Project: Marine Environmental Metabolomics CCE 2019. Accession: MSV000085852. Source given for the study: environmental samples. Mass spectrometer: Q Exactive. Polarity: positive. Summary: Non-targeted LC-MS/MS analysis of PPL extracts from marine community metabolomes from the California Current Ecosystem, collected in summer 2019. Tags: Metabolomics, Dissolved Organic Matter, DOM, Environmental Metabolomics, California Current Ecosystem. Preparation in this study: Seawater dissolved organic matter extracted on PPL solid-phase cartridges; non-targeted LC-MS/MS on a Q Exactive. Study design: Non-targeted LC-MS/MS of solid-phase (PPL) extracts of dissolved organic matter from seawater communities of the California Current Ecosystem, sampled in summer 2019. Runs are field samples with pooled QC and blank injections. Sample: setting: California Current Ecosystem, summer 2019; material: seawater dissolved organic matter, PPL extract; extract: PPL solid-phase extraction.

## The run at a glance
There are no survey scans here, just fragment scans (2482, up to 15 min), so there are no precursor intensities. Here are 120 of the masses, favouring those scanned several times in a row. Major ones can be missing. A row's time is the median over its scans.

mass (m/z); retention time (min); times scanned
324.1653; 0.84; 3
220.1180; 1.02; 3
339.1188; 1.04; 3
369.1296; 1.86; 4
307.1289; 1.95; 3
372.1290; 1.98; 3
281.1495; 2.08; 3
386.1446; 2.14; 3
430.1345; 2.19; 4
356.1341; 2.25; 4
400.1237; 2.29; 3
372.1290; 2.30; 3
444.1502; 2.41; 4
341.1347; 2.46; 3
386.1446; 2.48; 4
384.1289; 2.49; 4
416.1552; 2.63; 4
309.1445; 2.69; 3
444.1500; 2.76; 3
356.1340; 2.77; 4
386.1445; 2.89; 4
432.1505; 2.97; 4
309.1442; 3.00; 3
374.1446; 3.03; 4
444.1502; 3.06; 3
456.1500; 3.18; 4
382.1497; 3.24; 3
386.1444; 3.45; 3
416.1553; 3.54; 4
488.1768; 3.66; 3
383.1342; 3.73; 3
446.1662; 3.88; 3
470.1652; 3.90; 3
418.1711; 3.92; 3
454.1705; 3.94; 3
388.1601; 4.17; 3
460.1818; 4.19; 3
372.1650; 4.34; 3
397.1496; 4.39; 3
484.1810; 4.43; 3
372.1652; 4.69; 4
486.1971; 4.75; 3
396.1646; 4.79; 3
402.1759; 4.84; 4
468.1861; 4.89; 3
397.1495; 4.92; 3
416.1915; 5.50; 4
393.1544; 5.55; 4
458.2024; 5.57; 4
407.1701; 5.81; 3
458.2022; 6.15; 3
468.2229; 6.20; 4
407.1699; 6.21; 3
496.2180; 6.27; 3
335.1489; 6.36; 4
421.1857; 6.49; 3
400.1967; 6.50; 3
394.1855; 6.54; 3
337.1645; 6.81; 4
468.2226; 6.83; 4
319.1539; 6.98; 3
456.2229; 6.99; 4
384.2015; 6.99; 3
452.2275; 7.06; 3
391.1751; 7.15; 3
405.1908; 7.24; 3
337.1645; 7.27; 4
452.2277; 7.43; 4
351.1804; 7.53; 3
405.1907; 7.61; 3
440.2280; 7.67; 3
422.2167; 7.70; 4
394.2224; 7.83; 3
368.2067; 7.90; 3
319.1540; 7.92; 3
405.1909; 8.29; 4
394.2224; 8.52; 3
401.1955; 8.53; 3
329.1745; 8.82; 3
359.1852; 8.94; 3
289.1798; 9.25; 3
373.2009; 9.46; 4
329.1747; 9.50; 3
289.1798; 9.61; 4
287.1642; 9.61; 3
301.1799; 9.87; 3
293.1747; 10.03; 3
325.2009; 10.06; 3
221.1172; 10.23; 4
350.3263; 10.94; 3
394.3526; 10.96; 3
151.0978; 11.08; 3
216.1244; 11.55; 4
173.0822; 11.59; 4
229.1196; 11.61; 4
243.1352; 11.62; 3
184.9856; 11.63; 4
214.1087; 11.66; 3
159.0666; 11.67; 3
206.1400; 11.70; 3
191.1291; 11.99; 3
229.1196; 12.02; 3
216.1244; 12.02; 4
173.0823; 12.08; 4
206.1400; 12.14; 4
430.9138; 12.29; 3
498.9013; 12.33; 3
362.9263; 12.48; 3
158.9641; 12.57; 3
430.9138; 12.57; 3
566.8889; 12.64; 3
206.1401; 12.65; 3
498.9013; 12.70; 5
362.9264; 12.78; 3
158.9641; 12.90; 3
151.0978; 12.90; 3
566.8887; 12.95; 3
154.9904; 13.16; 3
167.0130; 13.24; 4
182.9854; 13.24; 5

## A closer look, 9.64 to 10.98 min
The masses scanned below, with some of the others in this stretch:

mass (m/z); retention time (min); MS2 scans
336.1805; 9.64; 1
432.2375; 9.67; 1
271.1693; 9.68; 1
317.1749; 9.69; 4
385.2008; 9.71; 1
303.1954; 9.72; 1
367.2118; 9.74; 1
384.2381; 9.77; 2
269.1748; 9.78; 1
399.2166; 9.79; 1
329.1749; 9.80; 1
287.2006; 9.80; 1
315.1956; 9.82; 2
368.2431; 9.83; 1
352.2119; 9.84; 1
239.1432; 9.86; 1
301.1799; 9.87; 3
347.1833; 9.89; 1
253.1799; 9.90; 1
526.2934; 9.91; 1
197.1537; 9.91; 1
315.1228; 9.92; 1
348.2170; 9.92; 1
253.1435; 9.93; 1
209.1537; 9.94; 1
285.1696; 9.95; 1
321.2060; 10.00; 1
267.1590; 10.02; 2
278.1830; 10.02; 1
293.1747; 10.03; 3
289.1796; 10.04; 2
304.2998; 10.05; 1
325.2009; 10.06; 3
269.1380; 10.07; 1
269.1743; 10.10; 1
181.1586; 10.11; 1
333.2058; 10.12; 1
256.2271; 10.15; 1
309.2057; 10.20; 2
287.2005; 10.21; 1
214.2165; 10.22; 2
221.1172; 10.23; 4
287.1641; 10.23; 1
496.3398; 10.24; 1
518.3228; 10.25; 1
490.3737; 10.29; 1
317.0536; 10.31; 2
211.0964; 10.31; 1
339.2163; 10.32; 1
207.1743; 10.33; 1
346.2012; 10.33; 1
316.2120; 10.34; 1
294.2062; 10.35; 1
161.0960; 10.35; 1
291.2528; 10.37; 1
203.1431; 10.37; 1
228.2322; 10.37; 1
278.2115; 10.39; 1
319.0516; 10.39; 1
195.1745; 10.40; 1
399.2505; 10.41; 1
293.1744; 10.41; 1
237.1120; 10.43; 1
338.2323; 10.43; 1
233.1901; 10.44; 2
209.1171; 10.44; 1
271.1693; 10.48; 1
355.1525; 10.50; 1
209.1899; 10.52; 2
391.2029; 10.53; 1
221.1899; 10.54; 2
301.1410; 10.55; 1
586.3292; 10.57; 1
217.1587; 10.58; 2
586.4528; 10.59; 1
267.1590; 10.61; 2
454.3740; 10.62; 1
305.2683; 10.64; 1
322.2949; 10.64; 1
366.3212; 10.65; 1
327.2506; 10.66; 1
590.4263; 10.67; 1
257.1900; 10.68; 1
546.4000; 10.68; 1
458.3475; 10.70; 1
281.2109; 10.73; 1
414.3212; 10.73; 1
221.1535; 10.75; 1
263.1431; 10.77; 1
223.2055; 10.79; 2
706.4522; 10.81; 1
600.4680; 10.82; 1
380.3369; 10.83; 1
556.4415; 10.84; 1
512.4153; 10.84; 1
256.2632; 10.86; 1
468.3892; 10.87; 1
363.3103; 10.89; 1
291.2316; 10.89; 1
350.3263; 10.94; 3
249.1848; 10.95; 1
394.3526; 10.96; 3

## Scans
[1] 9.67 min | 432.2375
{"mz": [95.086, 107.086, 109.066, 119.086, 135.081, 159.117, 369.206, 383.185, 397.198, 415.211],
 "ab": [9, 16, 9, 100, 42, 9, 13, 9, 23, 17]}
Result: Likely Eplerenone, COC(=O)C1CC2=CC(=O)CCC2(C)C23OC2CC2(C)C(CCC24CCC(=O)O4)C13 (C24H30O6, [M+NH4]+).
Ranked candidates for C24H30O6 [M+NH4]+: Eplerenone, COC(=O)C1CC2=CC(=O)CCC2(C)C23OC2CC2(C)C(CCC24CCC(=O)O4)C13 0.78; Austinoneol, C=C1C2(C)CC3=C(C)C4(C=CC(=O)OC4(C)C)CCC3(C)C1(C(=O)OC)C(=O)C2O 0.04; CC(=O)C1CC(=O)C2(C)C1(C)CC(=O)C13OC21C(=O)CC1C(C)(C)C(=O)CCC13C 0.03; other 0.15
Assigned peaks: 369.206 C23H29O4+; 159.117 C12H15+; 135.081 C9H11O+; 119.086 C9H11+; 109.066 C7H9O+; 107.086 C8H11+; 95.086 C7H11+

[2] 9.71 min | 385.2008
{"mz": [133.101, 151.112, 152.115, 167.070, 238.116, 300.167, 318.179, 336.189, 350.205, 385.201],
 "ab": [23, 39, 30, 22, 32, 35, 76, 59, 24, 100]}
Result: Ion formula probably C23H29O5+.

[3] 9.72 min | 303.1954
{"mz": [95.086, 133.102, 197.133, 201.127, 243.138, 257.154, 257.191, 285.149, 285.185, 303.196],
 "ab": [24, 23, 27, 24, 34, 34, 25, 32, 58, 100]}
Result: The ion is C19H27O3+.
Assigned peaks: 303.196 C19H27O3+ precursor; 257.191 C18H25O+; 201.127 C14H17O+; 197.133 C15H17+; 133.102 C10H13+; 95.086 C7H11+

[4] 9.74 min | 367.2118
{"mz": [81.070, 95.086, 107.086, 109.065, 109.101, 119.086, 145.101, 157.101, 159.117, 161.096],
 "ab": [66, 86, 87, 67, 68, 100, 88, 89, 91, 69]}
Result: Ion C20H31O6+, likely [M+H]+ of C20H30O6; structure open.
Ranked candidates for C20H30O6 [M+H]+: CC1CCC2(C)C(CC(O)C(O)C23CO3)C1(C)CCC1=CC(=O)OC1O 0.20; Chaparrolide, CC1CC(O)C(O)C2(C)C1CC1OC(=O)CC3C(C)C(O)C(=O)C2C13C 0.10; COC1C(C)C2CC(=O)OC3CC4CCC(O)C(=O)C4(C)C(C1O)C32C 0.04; other 0.66
Assigned peaks: 161.096 C11H13O+; 159.117 C12H15+; 157.101 C12H13+; 145.101 C11H13+; 119.086 C9H11+; 109.101 C8H13+; 109.065 C7H9O+; 107.086 C8H11+; 95.086 C7H11+; 81.070 C6H9+

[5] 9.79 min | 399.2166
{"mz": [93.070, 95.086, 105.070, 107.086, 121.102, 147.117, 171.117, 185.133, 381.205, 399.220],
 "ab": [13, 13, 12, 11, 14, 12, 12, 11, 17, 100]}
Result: The ion is C24H31O5+.
Ranked candidates for C24H32O6 [M+H-H2O]+: Terreustoxin H, C=C1CC2C3(C)CCC(=O)C(C)(C)C3C(O)C(=O)C2(C)C2C(=O)OC(C)C(=O)C12C 0.15; other 0.85
Assigned peaks: 399.220 C24H31O5+ precursor; 185.133 C14H17+; 171.117 C13H15+; 147.117 C11H15+; 121.102 C9H13+; 107.086 C8H11+; 105.070 C8H9+; 95.086 C7H11+; 93.070 C7H9+

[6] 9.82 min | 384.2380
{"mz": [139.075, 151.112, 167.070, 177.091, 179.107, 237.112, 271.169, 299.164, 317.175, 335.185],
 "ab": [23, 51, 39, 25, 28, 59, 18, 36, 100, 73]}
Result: Elutes with scan 4, and together they fit one molecule, C20H30O6, as [M+H]+ there and [M+NH4]+ here. So this ion is probably C20H34NO6+.
Assigned peaks: 299.164 C19H23O3+; 271.169 C18H23O2+; 237.112 C13H17O4+; 179.107 C11H15O2+; 177.091 C11H13O2+; 167.070 C9H11O3+; 151.112 C10H15O+; 139.075 C8H11O2+

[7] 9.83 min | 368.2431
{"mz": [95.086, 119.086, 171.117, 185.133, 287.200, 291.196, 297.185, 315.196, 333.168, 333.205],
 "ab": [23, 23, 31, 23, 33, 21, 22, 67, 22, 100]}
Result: Ion C20H34NO5+, likely [M+NH4]+ of C20H30O5; structure open.
Assigned peaks: 315.196 C20H27O3+; 297.185 C20H25O2+; 291.196 C18H27O3+; 185.133 C14H17+; 171.117 C13H15+; 119.086 C9H11+; 95.086 C7H11+

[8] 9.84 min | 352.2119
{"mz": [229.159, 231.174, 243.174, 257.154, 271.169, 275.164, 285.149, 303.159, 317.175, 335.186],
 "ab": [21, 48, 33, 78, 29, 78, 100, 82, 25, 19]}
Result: Ion C19H30NO5+, likely [M+NH4]+ of C19H26O5; structure open.
Assigned peaks: 335.186 C19H27O5+; 317.175 C19H25O4+; 303.159 C18H23O4+; 275.164 C17H23O3+; 257.154 C17H21O2+; 243.174 C17H23O+; 231.174 C16H23O+; 229.159 C16H21O+

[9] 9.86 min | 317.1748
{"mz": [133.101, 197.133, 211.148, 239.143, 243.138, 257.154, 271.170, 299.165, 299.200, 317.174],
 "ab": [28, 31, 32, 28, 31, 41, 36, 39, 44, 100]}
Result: Ion C19H25O4+, likely [M+H]+ of C19H24O4; structure open.
Assigned peaks: 317.174 C19H25O4+ precursor; 299.165 C19H23O3+; 271.170 C18H23O2+; 257.154 C17H21O2+; 243.138 C16H19O2+; 239.143 C17H19O+; 211.148 C16H19+; 197.133 C15H17+; 133.101 C10H13+

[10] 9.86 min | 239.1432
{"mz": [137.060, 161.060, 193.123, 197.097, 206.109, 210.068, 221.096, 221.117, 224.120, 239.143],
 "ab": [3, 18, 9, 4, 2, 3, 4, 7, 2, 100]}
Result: Ion formula probably C17H19O+. A better scan would help confirm this.

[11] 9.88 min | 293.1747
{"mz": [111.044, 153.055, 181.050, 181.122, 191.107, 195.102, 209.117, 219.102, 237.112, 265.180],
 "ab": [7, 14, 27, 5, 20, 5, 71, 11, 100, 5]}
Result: Ion C17H25O4+, likely [M+H]+ of C17H24O4; structure open.
Assigned peaks: 265.180 C16H25O3+; 237.112 C13H17O4+; 219.102 C13H15O3+; 209.117 C12H17O3+; 195.102 C11H15O3+; 191.107 C12H15O2+; 181.122 C11H17O2+; 181.050 C9H9O4+; 153.055 C8H9O3+; 111.044 C6H7O2+

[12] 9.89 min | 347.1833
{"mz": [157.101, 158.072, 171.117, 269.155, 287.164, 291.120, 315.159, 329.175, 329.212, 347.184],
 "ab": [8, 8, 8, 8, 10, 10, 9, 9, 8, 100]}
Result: Ion formula probably C18H28NaO5+.
Assigned peaks: 347.184 C18H28NaO5+ precursor; 329.175 C18H26NaO4+; 291.120 C14H20NaO5+; 287.164 C18H23O3+; 269.155 C18H21O2+; 171.117 C13H15+; 158.072 C11H10O+•; 157.101 C12H13+

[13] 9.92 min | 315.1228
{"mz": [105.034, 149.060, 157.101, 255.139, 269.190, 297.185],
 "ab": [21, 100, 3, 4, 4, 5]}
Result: [M+H]+ of C18H18O5; probably Diethylene glycol dibenzoate, O=C(OCCOCCOC(=O)c1ccccc1)c1ccccc1 or a near isomer.
Ranked candidates for C18H18O5 [M+H]+: Diethylene glycol dibenzoate, O=C(OCCOCCOC(=O)c1ccccc1)c1ccccc1 0.30; other 0.70
Assigned peaks: 149.060 C9H9O2+; 105.034 C7H5O+

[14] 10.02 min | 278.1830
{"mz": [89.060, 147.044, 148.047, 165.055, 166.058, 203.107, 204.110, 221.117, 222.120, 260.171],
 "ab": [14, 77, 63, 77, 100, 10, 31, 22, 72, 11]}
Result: Ion formula probably C17H25O3+. The selected precursor is its M+1 isotope peak.

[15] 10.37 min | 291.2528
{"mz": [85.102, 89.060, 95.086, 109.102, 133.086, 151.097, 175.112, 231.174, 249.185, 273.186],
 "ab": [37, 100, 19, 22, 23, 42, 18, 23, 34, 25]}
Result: Ion formula probably C16H35O4+.
Ranked candidates for C16H34O4 [M+H]+: 2-[2-(2-decoxyethoxy)ethoxy]ethanol, CCCCCCCCCCOCCOCCOCCO 0.19; 2-[2-[2-(7-methylnonoxy)ethoxy]ethoxy]ethanol, CCC(C)CCCCCCOCCOCCOCCO 0.07; 2-[2-[2-(8-methylnonoxy)ethoxy]ethoxy]ethanol, CC(C)CCCCCCCOCCOCCOCCO 0.05; 2-[2-[2-(3-methylnonoxy)ethoxy]ethoxy]ethanol, CCCCCCC(C)CCOCCOCCOCCO 0.05; other 0.64
Assigned peaks: 151.097 C6H15O4+; 109.102 C8H13+; 95.086 C7H11+; 85.102 C6H13+

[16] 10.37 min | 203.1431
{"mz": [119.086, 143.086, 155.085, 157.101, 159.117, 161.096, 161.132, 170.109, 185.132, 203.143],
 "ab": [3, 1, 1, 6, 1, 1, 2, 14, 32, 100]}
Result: Ion C14H19O+, likely [M+H]+ of C14H18O; structure open.
Assigned peaks: 203.143 C14H19O+ precursor; 185.132 C14H17+; 170.109 C13H14+•; 161.132 C12H17+; 157.101 C12H13+; 119.086 C9H11+

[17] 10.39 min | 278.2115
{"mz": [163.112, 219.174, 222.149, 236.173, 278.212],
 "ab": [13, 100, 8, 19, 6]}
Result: Ion formula probably C17H28NO2+.
Assigned peaks: 278.212 C17H28NO2+ precursor; 222.149 C13H20NO2+; 219.174 C15H23O+; 163.112 C11H15O+

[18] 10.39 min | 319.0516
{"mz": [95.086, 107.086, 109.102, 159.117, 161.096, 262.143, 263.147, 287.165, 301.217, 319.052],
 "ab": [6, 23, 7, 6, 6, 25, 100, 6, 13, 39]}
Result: By mass alone: 109.102 C8H13+, 107.086 C8H11+, 95.086 C7H11+.

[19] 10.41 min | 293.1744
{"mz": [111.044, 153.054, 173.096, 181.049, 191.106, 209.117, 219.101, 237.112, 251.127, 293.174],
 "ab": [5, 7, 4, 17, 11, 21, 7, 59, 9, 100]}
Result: Neutral losses: C4H8 to 237.112. By mass alone: 111.044 C6H7O2+.

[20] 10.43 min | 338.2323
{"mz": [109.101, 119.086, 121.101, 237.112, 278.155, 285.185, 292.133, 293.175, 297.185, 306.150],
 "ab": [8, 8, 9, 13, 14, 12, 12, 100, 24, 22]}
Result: Ion C19H32NO4+, likely [M+NH4]+ of C19H28O4; structure open.

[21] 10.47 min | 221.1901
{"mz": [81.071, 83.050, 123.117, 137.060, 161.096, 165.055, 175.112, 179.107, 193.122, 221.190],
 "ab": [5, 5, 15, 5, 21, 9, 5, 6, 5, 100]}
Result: Ion C15H25O+, likely [M+H]+ of C15H24O; structure open.
Assigned peaks: 221.190 C15H25O+ precursor; 123.117 C9H15+; 83.050 C5H7O+; 81.071 C6H9+

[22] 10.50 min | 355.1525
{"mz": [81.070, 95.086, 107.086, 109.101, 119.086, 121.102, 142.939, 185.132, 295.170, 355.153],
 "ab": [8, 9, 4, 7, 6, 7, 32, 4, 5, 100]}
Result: By mass alone: 121.102 C9H13+, 119.086 C9H11+, 109.101 C8H13+, 107.086 C8H11+, 95.086 C7H11+, 81.070 C6H9+.

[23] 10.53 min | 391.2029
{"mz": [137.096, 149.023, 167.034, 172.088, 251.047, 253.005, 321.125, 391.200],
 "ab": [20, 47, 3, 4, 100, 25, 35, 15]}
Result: Ion C22H32O4P+, likely [M+H]+ of C22H31O4P; structure open. Likely class: Organic phosphoric acids and derivatives.
Ranked candidates for C22H31O4P [M+H]+: bis[4-(2-methylbutan-2-yl)phenyl] hydrogen phosphate, CCC(C)(C)c1ccc(OP(=O)(O)Oc2ccc(C(C)(C)CC)cc2)cc1 0.11; other 0.89
Assigned peaks: 391.200 C22H32O4P+ precursor; 321.125 C17H22O4P+; 251.047 C12H12O4P+; 137.096 C9H13O+

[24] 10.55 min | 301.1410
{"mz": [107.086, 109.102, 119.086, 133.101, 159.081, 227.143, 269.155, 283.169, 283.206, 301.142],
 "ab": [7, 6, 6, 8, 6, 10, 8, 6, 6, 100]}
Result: Ion C16H22NaO4+, likely [M+Na]+ of C16H22O4; structure open.
Assigned peaks: 301.142 C16H22NaO4+ precursor; 159.081 C11H11O+; 133.101 C10H13+; 119.086 C9H11+; 109.102 C8H13+; 107.086 C8H11+

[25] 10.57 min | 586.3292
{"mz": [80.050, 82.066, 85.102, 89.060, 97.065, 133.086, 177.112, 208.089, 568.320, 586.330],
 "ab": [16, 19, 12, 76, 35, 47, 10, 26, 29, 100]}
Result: Neutral losses: H2O to 568.320. By mass alone: 133.086 C6H13O3+, 97.065 C6H9O+, 89.060 C4H9O2+, 85.102 C6H13+, 82.066 C5H8N+, 80.050 C5H6N+. Often a marker: 133.086 (polyethylene glycol unit), 89.060 (polyethylene glycol unit); isomers are possible.

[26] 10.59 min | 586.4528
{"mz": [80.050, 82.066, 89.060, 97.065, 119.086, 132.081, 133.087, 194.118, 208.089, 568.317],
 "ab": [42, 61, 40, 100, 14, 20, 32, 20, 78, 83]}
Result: Ion formula probably C29H64NO10+. A better scan would help confirm this.
Assigned peaks: 194.118 C11H16NO2+; 133.087 C6H13O3+; 119.086 C9H11+; 97.065 C6H9O+; 89.060 C4H9O2+

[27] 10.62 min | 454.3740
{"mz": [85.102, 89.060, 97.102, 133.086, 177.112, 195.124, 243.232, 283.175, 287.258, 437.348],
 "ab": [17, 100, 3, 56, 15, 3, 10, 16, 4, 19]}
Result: [M+NH4]+ of C23H48O7; a weak lead is CCCCCCCCCCCOCCOCCOCCOCCOCCOCCO or something close to it.
Assigned peaks: 437.348 C23H49O7+; 283.175 C12H27O7+; 177.112 C8H17O4+; 133.086 C6H13O3+; 89.060 C4H9O2+; 85.102 C6H13+

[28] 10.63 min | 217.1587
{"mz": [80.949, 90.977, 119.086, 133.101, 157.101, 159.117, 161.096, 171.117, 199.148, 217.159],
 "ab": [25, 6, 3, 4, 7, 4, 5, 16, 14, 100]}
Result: The ion is C15H21O+.
Assigned peaks: 217.159 C15H21O+ precursor; 199.148 C15H19+; 171.117 C13H15+; 161.096 C11H13O+; 159.117 C12H15+; 157.101 C12H13+; 133.101 C10H13+; 119.086 C9H11+

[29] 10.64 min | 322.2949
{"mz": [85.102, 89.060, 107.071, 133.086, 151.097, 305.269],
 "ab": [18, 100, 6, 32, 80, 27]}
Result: [M+NH4]+ of C17H36O4; a weak lead is 2-[2-(2-undecoxyethoxy)ethoxy]ethanol, CCCCCCCCCCCOCCOCCOCCO or something close to it. Likely class: Organooxygen compounds.
Assigned peaks: 151.097 C6H15O4+; 107.071 C4H11O3+; 85.102 C6H13+

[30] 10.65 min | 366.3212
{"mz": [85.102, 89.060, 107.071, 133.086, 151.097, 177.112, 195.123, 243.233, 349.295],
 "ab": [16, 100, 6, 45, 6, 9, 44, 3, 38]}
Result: [M+NH4]+ of C19H40O5; a weak lead is 2-[2-[2-(2-undecoxyethoxy)ethoxy]ethoxy]ethanol, CCCCCCCCCCCOCCOCCOCCOCCO or something close to it. Likely class: Organooxygen compounds.
Ranked candidates for C19H40O5 [M+NH4]+: 2-[2-[2-(2-undecoxyethoxy)ethoxy]ethoxy]ethanol, CCCCCCCCCCCOCCOCCOCCOCCO 0.27; other 0.73
Assigned peaks: 349.295 C19H41O5+; 195.123 C8H19O5+; 151.097 C6H15O4+; 107.071 C4H11O3+; 85.102 C6H13+

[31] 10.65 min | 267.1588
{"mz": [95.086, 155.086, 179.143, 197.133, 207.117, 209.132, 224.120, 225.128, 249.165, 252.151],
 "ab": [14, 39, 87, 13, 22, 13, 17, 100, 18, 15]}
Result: Ion formula probably C15H23O4+.

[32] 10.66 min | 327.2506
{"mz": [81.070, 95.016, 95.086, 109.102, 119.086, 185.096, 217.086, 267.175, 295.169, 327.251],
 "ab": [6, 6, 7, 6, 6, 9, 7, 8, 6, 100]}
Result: Comes out with scan 29, and together they fit one molecule, C17H36O4, as [M+NH4]+ there and [M+Na]+ here. The ion is then C17H36NaO4+.

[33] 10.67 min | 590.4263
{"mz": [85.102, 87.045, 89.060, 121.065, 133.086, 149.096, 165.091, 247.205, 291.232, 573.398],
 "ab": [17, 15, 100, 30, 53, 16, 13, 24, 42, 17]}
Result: [M+NH4]+ of C31H56O9; a weak lead is CCCCCCCCCc1ccc(OCCOCCOCCOCCOCCOCCOCCOCCO)cc1 or something close to it. Likely class: Phenol ethers.
Ranked candidates for C31H56O9 [M+NH4]+: CCCCCCCCCc1ccc(OCCOCCOCCOCCOCCOCCOCCOCCO)cc1 0.30; CCCCCCC(C)(C)c1ccc(OCCOCCOCCOCCOCCOCCOCCOCCO)cc1 0.20; other 0.50
Assigned peaks: 165.091 C10H13O2+; 149.096 C10H13O+; 121.065 C8H9O+; 87.045 C4H7O2+; 85.102 C6H13+

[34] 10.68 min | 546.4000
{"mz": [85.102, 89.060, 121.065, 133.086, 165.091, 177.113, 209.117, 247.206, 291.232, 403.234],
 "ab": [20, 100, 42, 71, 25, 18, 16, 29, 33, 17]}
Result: [M+NH4]+ of C29H52O8; a weak lead is CCCCCCCCCc1ccc(OCCOCCOCCOCCOCCOCCOCCO)cc1 or something close to it. Likely class: Benzene and substituted derivatives.
Ranked candidates for C29H52O8 [M+NH4]+: CCCCCCCCCc1ccc(OCCOCCOCCOCCOCCOCCOCCO)cc1 0.22; CCCCCCC(C)(C)c1ccc(OCCOCCOCCOCCOCCOCCOCCO)cc1 0.18; other 0.60
Assigned peaks: 403.234 C20H35O8+; 247.206 C17H27O+; 209.117 C12H17O3+; 165.091 C10H13O2+; 121.065 C8H9O+; 85.102 C6H13+

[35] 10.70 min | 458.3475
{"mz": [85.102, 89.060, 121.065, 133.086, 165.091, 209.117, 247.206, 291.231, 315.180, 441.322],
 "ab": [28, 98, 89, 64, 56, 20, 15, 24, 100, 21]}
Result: Ion C25H48NO6+, likely [M+NH4]+ of C25H44O6; structure open. Likely class: Benzene and substituted derivatives.
Ranked candidates for C25H44O6 [M+NH4]+: CCCCCCC(C)(C)c1ccc(OCCOCCOCCOCCOCCO)cc1 0.28; CCCCCCCCCc1ccc(OCCOCCOCCOCCOCCO)cc1 0.14; other 0.58
Assigned peaks: 441.322 C25H45O6+; 315.180 C16H27O6+; 247.206 C17H27O+; 209.117 C12H17O3+; 165.091 C10H13O2+; 121.065 C8H9O+; 85.102 C6H13+

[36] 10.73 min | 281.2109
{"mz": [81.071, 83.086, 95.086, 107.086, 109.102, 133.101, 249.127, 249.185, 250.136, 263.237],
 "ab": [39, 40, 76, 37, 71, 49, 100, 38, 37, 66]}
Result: The ion is C17H29O3+.
Assigned peaks: 133.101 C10H13+; 109.102 C8H13+; 107.086 C8H11+; 95.086 C7H11+; 83.086 C6H11+; 81.071 C6H9+

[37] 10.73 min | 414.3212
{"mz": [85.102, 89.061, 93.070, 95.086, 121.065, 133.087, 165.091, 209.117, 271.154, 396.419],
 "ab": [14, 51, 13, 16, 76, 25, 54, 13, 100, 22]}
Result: The ion is C23H44NO5+.
Assigned peaks: 209.117 C12H17O3+; 165.091 C10H13O2+; 121.065 C8H9O+; 95.086 C7H11+; 93.070 C7H9+; 85.102 C6H13+

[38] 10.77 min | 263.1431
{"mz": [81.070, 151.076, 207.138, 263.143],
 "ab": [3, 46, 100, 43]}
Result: The ion is C19H19O+. This ion alone may not settle the call. Much of the strong signal is not assigned to this ion.

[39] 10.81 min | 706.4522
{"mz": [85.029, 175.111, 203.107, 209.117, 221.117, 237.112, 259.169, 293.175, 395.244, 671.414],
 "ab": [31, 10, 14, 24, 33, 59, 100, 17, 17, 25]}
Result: By mass alone: 85.029 C4H5O2+.

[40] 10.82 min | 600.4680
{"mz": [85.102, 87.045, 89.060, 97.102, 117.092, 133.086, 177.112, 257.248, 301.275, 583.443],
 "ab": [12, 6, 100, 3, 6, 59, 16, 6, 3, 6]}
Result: [M+NH4]+ of C30H62O10; a weak lead is CCCCCCCCCCOCC(C)OCC(C)OCCOCCOCCOCCOCCOCCOCCO or something close to it. Likely class: Organooxygen compounds.
Ranked candidates for C30H62O10 [M+NH4]+: CCCCCCCCCCOCC(C)OCC(C)OCCOCCOCCOCCOCCOCCOCCO 0.41; Polidocanol, CCCCCCCCCCCCOCCOCCOCCOCCOCCOCCOCCOCCOCCO 0.03; other 0.56
Assigned peaks: 583.443 C30H63O10+; 257.248 C16H33O2+; 177.112 C8H17O4+; 133.086 C6H13O3+; 117.092 C6H13O2+; 89.060 C4H9O2+; 87.045 C4H7O2+; 85.102 C6H13+

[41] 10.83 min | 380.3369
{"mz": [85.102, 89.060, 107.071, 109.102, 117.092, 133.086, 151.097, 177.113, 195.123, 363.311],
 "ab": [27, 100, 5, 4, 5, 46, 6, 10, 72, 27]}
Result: [M+NH4]+ of C20H42O5; probably 3,6,9,12-Tetraoxatetracosan-1-ol, CCCCCCCCCCCCOCCOCCOCCOCCO or a near isomer. Likely class: Organooxygen compounds.
Assigned peaks: 363.311 C20H43O5+; 195.123 C8H19O5+; 151.097 C6H15O4+; 117.092 C6H13O2+; 109.102 C8H13+; 107.071 C4H11O3+; 85.102 C6H13+

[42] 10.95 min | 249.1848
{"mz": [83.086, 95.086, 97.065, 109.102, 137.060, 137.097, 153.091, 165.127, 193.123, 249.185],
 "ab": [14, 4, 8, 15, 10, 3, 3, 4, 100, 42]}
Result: Ion C16H25O2+, likely [M+H]+ of C16H24O2; structure open.
Assigned peaks: 249.185 C16H25O2+ precursor; 193.123 C12H17O2+; 165.127 C11H17O+; 137.060 C8H9O2+; 109.102 C8H13+; 97.065 C6H9O+; 83.086 C6H11+

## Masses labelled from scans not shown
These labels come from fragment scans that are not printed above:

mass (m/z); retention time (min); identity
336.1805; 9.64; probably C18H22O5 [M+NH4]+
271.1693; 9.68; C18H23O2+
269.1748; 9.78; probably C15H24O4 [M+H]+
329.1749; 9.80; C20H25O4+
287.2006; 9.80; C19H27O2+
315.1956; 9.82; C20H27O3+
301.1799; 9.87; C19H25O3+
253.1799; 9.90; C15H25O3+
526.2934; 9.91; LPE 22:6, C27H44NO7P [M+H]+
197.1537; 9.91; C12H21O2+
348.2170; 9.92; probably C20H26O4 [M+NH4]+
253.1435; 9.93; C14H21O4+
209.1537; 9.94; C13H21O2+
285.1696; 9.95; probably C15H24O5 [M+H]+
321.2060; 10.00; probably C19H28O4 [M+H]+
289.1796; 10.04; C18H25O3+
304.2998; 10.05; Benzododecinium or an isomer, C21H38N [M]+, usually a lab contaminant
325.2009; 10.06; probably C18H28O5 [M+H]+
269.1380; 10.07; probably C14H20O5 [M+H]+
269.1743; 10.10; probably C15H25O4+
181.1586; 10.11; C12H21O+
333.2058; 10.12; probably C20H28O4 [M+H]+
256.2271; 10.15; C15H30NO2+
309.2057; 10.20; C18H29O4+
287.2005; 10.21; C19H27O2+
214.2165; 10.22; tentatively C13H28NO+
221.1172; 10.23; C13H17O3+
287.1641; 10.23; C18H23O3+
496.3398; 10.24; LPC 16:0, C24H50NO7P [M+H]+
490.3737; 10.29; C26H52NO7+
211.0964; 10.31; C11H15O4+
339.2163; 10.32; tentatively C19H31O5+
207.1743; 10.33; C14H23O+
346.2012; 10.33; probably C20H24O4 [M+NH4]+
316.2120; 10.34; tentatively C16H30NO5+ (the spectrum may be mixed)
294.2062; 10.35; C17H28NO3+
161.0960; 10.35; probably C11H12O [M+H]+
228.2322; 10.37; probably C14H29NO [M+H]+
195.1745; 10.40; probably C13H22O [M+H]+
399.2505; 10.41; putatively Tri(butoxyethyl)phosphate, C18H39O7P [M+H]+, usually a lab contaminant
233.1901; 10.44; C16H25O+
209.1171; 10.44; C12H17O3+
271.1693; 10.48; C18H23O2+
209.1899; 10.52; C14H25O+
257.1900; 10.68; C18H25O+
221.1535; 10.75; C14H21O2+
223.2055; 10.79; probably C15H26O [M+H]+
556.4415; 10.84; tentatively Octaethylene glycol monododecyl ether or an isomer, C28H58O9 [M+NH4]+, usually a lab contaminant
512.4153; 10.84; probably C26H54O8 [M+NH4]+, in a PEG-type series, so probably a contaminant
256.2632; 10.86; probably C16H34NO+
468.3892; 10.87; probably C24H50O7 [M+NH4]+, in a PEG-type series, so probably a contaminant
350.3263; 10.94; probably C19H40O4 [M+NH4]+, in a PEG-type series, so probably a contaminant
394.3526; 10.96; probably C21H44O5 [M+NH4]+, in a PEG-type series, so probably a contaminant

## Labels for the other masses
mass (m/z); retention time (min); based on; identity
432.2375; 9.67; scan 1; likely Eplerenone, C24H30O6 [M+NH4]+
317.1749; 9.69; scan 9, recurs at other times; probably C19H24O4 [M+H]+ (perhaps background, or a peak's tail)
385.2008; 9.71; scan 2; tentatively C23H29O5+
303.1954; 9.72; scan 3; C19H27O3+
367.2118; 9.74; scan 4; probably C20H30O6 [M+H]+
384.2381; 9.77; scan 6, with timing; probably [M+NH4]+ of the molecule that gives 367.2118 (C20H30O6)
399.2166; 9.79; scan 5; C24H31O5+
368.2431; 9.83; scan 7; probably C20H30O5 [M+NH4]+
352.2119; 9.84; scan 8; probably C19H26O5 [M+NH4]+
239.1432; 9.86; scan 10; tentatively C17H19O+
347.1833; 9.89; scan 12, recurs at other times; tentatively C18H28NaO5+ (perhaps background, or a peak's tail)
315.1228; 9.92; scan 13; likely Diethylene glycol dibenzoate or an isomer, C18H18O5 [M+H]+, usually a lab contaminant
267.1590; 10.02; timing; probably [M+H-H2O]+ of the molecule that gives 285.1696 (C15H24O5)
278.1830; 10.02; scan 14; perhaps an isotope peak of C17H25O3+
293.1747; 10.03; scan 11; probably C17H24O4 [M+H]+
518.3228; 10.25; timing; probably [M+Na]+ of the molecule that gives 496.3398 (LPC 16:0)
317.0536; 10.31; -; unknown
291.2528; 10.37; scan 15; tentatively C16H35O4+
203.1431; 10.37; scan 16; probably C14H18O [M+H]+
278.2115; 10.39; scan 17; tentatively C17H28NO2+
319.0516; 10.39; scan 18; unknown
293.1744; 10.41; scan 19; unknown
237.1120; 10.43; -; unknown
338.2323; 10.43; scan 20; probably C19H28O4 [M+NH4]+
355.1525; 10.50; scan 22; unknown
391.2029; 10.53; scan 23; probably C22H31O4P [M+H]+
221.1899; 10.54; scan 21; probably C15H24O [M+H]+
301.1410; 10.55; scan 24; probably C16H22O4 [M+Na]+
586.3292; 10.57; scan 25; unknown
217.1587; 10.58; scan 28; C15H21O+
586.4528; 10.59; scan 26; tentatively C29H64NO10+
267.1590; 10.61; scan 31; tentatively C15H23O4+
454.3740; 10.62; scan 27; tentatively CCCCCCCCCCCOCCOCCOCCOCCOCCOCCO or an isomer, C23H48O7 [M+NH4]+, usually a lab contaminant
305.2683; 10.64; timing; probably [M+H]+ of the molecule that gives 322.2949 (tentatively 2-[2-(2-undecoxyethoxy)ethoxy]ethanol or an isomer), usually a lab contaminant
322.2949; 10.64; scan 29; tentatively 2-[2-(2-undecoxyethoxy)ethoxy]ethanol or an isomer, C17H36O4 [M+NH4]+, usually a lab contaminant
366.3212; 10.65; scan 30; tentatively 2-[2-[2-(2-undecoxyethoxy)ethoxy]ethoxy]ethanol or an isomer, C19H40O5 [M+NH4]+, usually a lab contaminant
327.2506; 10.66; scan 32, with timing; probably [M+Na]+ of the molecule that gives 322.2949 (tentatively 2-[2-(2-undecoxyethoxy)ethoxy]ethanol or an isomer), usually a lab contaminant
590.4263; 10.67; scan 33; tentatively CCCCCCCCCc1ccc(OCCOCCOCCOCCOCCOCCOCCOCCO)cc1 or an isomer, C31H56O9 [M+NH4]+, usually a lab contaminant
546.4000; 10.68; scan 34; tentatively CCCCCCCCCc1ccc(OCCOCCOCCOCCOCCOCCOCCO)cc1 or an isomer, C29H52O8 [M+NH4]+, usually a lab contaminant
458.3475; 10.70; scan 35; probably C25H44O6 [M+NH4]+
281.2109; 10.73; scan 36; C17H29O3+
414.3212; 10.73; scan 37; C23H44NO5+
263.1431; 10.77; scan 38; probably C19H19O+ (the spectrum may be mixed)
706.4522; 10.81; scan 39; unknown
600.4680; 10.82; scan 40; tentatively CCCCCCCCCCOCC(C)OCC(C)OCCOCCOCCOCCOCCOCCOCCO or an isomer, C30H62O10 [M+NH4]+, usually a lab contaminant
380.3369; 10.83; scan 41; likely 3,6,9,12-Tetraoxatetracosan-1-ol or an isomer, C20H42O5 [M+NH4]+, usually a lab contaminant
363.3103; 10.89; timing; probably [M+H]+ of the molecule that gives 380.3369 (likely 3,6,9,12-Tetraoxatetracosan-1-ol or an isomer), usually a lab contaminant
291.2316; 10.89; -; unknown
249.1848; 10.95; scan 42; probably C16H24O2 [M+H]+

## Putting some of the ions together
- At 9.74 min, 2 masses probably come from one molecule, C20H30O6: 367.2118 [M+H]+ and 384.2381 [M+NH4]+.
- At 9.95 min, 2 masses probably come from one molecule, C15H24O5: 285.1696 [M+H]+ and 267.1590 [M+H-H2O]+.
- At 10.24 min, 2 masses probably come from one molecule, LPC 16:0 (C24H50NO7P): 496.3398 [M+H]+ and 518.3228 [M+Na]+.
- At 10.64 min, 3 masses probably come from one molecule, tentatively 2-[2-(2-undecoxyethoxy)ethoxy]ethanol or an isomer (C17H36O4), usually a lab contaminant: 322.2949 [M+NH4]+, 305.2683 [M+H]+ and 327.2506 [M+Na]+.
- At 10.83 min, 2 masses probably come from one molecule, likely 3,6,9,12-Tetraoxatetracosan-1-ol or an isomer (C20H42O5), usually a lab contaminant: 380.3369 [M+NH4]+ and 363.3103 [M+H]+.